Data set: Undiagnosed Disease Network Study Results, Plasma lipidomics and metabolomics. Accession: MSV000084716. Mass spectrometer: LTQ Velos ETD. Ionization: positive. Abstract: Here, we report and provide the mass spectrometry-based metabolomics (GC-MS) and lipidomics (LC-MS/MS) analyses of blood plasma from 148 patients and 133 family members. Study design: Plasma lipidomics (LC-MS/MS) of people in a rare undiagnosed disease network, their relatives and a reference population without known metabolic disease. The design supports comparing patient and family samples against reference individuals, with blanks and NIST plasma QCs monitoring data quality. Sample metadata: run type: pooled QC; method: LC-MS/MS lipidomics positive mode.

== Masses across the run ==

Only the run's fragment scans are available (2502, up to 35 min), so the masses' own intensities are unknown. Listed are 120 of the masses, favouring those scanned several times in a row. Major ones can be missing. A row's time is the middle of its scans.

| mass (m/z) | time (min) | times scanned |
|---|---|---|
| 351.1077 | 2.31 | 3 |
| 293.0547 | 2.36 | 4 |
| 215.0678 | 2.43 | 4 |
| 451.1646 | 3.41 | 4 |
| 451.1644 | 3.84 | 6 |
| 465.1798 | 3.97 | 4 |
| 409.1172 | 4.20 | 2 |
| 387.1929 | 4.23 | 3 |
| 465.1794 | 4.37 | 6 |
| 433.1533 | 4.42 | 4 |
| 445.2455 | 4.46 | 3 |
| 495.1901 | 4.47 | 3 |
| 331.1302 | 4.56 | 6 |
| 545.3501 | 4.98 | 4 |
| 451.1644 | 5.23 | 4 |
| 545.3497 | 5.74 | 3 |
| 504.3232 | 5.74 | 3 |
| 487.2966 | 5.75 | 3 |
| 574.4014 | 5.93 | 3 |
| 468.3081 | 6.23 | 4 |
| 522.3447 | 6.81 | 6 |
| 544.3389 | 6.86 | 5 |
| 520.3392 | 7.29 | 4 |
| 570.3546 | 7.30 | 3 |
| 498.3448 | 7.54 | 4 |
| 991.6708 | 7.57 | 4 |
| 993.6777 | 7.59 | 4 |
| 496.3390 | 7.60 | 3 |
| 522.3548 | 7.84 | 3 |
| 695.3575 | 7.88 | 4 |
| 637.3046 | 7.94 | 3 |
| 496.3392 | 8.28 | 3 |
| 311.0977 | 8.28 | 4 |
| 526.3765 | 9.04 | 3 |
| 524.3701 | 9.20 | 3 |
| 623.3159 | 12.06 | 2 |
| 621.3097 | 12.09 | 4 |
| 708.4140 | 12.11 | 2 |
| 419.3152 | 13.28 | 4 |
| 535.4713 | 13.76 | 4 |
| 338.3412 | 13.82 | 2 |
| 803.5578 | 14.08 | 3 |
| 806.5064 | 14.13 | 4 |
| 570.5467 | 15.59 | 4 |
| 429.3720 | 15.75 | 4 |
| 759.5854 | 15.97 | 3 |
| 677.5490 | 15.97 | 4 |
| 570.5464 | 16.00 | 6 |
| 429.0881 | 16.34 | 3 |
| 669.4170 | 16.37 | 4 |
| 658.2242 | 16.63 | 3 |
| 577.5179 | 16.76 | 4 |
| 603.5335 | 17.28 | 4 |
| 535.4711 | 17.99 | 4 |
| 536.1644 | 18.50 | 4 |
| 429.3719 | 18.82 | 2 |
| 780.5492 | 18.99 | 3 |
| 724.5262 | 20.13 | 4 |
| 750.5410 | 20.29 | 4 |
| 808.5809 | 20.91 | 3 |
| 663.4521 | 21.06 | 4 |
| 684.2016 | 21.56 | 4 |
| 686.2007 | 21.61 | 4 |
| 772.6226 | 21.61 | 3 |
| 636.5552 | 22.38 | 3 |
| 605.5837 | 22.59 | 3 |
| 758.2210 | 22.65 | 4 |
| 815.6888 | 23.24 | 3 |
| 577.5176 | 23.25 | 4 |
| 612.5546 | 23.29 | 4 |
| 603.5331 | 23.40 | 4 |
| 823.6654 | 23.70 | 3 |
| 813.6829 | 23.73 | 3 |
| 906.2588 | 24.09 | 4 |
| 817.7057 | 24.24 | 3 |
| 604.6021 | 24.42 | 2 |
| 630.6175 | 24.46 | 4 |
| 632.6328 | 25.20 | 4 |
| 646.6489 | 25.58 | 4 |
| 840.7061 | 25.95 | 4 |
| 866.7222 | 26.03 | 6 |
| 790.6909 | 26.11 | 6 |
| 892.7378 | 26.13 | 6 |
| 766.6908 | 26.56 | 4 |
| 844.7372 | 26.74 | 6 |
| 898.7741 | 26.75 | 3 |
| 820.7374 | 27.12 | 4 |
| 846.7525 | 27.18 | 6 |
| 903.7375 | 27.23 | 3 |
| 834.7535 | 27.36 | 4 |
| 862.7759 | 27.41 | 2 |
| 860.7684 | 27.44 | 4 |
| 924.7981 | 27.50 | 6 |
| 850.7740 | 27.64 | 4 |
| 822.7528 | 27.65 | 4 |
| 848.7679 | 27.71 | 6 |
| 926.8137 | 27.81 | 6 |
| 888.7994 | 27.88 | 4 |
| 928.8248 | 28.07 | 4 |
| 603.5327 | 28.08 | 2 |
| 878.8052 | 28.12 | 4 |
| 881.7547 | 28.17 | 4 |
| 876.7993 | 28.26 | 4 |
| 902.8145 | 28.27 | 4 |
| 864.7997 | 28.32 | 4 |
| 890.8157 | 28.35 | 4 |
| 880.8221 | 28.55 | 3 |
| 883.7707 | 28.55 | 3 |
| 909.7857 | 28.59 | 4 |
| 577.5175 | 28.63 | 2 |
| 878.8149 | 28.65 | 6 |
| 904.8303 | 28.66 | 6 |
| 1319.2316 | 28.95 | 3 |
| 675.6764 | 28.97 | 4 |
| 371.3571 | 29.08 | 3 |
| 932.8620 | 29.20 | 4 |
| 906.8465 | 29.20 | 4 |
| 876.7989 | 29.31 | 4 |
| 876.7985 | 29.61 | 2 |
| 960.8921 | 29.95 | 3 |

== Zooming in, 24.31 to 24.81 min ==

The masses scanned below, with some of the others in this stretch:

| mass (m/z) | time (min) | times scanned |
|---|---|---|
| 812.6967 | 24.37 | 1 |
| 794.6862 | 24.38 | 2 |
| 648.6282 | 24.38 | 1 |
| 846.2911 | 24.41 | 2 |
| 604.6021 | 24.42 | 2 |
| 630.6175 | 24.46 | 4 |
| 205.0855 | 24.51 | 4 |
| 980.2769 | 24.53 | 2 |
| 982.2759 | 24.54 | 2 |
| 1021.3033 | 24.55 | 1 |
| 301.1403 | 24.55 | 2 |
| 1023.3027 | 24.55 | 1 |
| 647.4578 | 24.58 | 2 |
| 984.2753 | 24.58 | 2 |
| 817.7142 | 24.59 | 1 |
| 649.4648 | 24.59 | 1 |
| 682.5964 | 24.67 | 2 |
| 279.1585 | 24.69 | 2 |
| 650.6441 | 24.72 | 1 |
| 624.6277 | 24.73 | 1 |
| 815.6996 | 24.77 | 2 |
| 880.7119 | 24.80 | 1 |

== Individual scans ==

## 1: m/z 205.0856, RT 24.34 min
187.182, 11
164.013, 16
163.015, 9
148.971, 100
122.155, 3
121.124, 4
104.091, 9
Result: Tentative composition C12H13O3+. A better scan would help confirm this. Some main peaks are unassigned, so the spectrum may be mixed.

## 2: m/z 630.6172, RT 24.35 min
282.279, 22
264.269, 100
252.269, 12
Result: Tentatively the lipid Cer 42:2;O2 (C42H81NO3, [M+H-H2O]+).
Fragment ions: 252.269 C17H34N+; 264.269 C18H34N+; 282.279 C18H36NO+

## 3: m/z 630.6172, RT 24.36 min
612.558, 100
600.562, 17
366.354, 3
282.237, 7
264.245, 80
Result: Tentative composition C42H80NO2+. A better scan would help confirm this. Some main peaks are unassigned, so the spectrum may be mixed.

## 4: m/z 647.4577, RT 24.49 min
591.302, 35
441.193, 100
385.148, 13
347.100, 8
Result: Ion formula C42H64O3P+; adduct and structure open. A better scan would help confirm this. Some main peaks are unassigned, so the spectrum may be mixed.

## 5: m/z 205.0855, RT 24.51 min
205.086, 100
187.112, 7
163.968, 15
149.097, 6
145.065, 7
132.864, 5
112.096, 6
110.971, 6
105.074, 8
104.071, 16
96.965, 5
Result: Tentative composition C12H13O3+. A better scan would help confirm this.

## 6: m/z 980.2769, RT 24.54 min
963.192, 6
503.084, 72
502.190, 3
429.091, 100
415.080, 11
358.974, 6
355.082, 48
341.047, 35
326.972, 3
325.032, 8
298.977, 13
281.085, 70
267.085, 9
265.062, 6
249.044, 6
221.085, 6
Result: Reads as siloxane background ion. A better scan would help confirm this.

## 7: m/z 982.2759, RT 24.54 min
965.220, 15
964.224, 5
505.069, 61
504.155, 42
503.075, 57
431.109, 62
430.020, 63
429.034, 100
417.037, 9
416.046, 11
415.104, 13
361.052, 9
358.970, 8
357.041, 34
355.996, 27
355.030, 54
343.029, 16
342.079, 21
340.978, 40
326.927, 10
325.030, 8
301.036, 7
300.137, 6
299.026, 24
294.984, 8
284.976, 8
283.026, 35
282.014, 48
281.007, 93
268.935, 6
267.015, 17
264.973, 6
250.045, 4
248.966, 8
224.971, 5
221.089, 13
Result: Tentative composition C43H52NO25+. A better scan would help confirm this.
Fragment ions: 267.015 C11H7O8+; 299.026 C8H11O12+; 300.137 C21H18NO+; 343.029 C13H11O11+; 355.030 C14H11O11+; 415.104 C21H19O9+; 416.046 C15H14NO13+; 504.155 C17H30NO16+

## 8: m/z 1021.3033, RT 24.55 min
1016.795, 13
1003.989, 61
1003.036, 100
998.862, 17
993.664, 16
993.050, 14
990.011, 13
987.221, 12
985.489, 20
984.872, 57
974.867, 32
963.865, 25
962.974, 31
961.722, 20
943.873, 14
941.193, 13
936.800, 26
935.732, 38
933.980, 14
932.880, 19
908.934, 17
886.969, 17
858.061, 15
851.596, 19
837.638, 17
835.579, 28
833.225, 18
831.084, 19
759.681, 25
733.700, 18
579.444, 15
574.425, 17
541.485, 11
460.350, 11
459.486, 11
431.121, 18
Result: Tentative composition C47H54N2NaO22+. This ion alone may not settle the call.

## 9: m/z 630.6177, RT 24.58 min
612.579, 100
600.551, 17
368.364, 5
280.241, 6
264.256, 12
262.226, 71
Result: Ion formula C42H80NO2+; adduct and structure open. A better scan would help confirm this. Some main peaks are unassigned, so the spectrum may be mixed.

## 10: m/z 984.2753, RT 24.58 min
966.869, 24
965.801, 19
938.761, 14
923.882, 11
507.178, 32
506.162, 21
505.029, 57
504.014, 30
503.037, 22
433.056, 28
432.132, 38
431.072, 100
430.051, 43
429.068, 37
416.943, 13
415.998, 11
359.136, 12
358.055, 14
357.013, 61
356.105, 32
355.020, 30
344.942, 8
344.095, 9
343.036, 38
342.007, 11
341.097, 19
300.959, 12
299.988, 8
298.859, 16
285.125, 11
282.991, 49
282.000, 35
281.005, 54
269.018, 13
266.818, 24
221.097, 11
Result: Reads as siloxane background ion. A better scan would help confirm this.

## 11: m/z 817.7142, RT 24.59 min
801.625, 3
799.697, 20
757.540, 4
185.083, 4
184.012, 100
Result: Probably SM 42:0;O2, C47H97N2O6P, as [M+H]+. A better scan would help confirm this.

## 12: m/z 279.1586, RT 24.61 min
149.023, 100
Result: C16H23O4+; most likely C16H22O4 as [M+H]+. No structure assigned. Likely class: Benzene and substituted derivatives.
Candidates for C16H22O4 [M+H]+, with the chance of each: Dibutyl phthalate, CCCCOC(=O)c1ccccc1C(=O)OCCCC, p=0.27; Octyl hydrogen phthalate, CCCCCCCCOC(=O)c1ccccc1C(=O)O, p=0.05; Diisobutyl phthalate, CC(C)COC(=O)c1ccccc1C(=O)OCC(C)C, p=0.05; none of these, p=0.63
Fragment ions: 149.023 C8H5O3+

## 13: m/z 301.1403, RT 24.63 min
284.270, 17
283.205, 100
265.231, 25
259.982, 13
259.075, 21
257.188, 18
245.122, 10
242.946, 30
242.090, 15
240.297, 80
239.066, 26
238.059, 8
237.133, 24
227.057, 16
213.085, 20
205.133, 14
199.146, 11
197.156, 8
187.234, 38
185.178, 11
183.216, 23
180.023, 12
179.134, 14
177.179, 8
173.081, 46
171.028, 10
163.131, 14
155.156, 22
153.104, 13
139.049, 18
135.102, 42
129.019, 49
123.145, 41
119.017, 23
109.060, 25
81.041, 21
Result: Tentative composition C16H22NaO4+.

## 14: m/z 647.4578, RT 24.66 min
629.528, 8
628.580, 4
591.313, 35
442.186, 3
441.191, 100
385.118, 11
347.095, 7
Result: Ion formula C42H64O3P+; adduct and structure open. A better scan would help confirm this. Some main peaks are unassigned, so the spectrum may be mixed.

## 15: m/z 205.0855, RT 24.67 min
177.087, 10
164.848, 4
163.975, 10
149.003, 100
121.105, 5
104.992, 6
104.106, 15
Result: Tentative composition C12H13O3+. A better scan would help confirm this. Some main peaks are unassigned, so the spectrum may be mixed.

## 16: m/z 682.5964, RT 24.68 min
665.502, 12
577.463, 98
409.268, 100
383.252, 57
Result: Ion formula C41H80NO6+; adduct and structure open. A better scan would help confirm this. Some main peaks are unassigned, so the spectrum may be mixed.

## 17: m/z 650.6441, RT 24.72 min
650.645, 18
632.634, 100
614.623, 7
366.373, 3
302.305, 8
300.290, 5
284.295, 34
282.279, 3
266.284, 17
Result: Tentatively the lipid Cer 42:1;O2 (C42H83NO3, [M+H]+).
Fragment ions: 266.284 C18H36N+; 284.295 C18H38NO+; 300.290 C18H38NO2+; 302.305 C18H40NO2+; 614.623 C42H80NO+ loss of 2 H2O; 632.634 C42H82NO2+ loss of H2O; 650.645 C42H84NO3+ precursor

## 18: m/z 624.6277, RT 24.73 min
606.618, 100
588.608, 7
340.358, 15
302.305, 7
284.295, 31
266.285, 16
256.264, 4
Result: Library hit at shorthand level: Cer 40:0;O2 | C40H81NO3 | [M+H]+.
Fragment ions: 256.264 C16H34NO+; 266.285 C18H36N+; 284.295 C18H38NO+; 302.305 C18H40NO2+; 340.358 C22H46NO+; 588.608 C40H78NO+ loss of 2 H2O; 606.618 C40H80NO2+ loss of H2O

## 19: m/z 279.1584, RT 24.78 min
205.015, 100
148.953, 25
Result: Tentative composition C16H23O4+. Some main peaks are unassigned, so the spectrum may be mixed.

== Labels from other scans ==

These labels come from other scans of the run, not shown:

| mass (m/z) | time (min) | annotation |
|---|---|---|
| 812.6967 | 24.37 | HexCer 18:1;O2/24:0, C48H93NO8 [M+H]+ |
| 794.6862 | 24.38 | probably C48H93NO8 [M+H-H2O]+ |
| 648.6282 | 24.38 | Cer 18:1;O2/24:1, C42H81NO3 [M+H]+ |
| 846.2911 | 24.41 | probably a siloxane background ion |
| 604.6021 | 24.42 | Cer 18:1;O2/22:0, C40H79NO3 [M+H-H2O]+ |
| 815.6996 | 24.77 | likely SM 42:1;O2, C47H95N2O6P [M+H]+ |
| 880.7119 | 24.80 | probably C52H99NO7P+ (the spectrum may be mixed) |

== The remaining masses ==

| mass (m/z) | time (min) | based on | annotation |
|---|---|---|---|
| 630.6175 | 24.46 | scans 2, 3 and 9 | tentatively Cer 42:2;O2, C42H81NO3 [M+H-H2O]+ |
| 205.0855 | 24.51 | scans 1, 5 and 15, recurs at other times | tentatively C12H13O3+ (the spectrum may be mixed) (perhaps background, or a peak's tail) |
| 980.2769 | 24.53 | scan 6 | probably a siloxane background ion |
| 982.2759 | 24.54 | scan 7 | tentatively C43H52NO25+ |
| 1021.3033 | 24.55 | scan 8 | tentatively C47H54N2NaO22+ |
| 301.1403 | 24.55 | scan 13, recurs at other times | tentatively C16H22NaO4+ (perhaps background, or a peak's tail) |
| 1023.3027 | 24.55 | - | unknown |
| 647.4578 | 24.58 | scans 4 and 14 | probably C42H64O3P+ (the spectrum may be mixed) |
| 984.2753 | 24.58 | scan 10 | probably a siloxane background ion |
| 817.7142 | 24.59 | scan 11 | likely SM 42:0;O2, C47H97N2O6P [M+H]+ |
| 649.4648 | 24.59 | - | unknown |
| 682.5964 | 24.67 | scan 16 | probably C41H80NO6+ (the spectrum may be mixed) |
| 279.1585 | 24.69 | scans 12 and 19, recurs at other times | probably C16H22O4 [M+H]+ (perhaps background, or a peak's tail) |
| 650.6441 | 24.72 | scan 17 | tentatively Cer 42:1;O2, C42H83NO3 [M+H]+ |
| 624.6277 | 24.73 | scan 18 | putatively Cer 40:0;O2, C40H81NO3 [M+H]+ |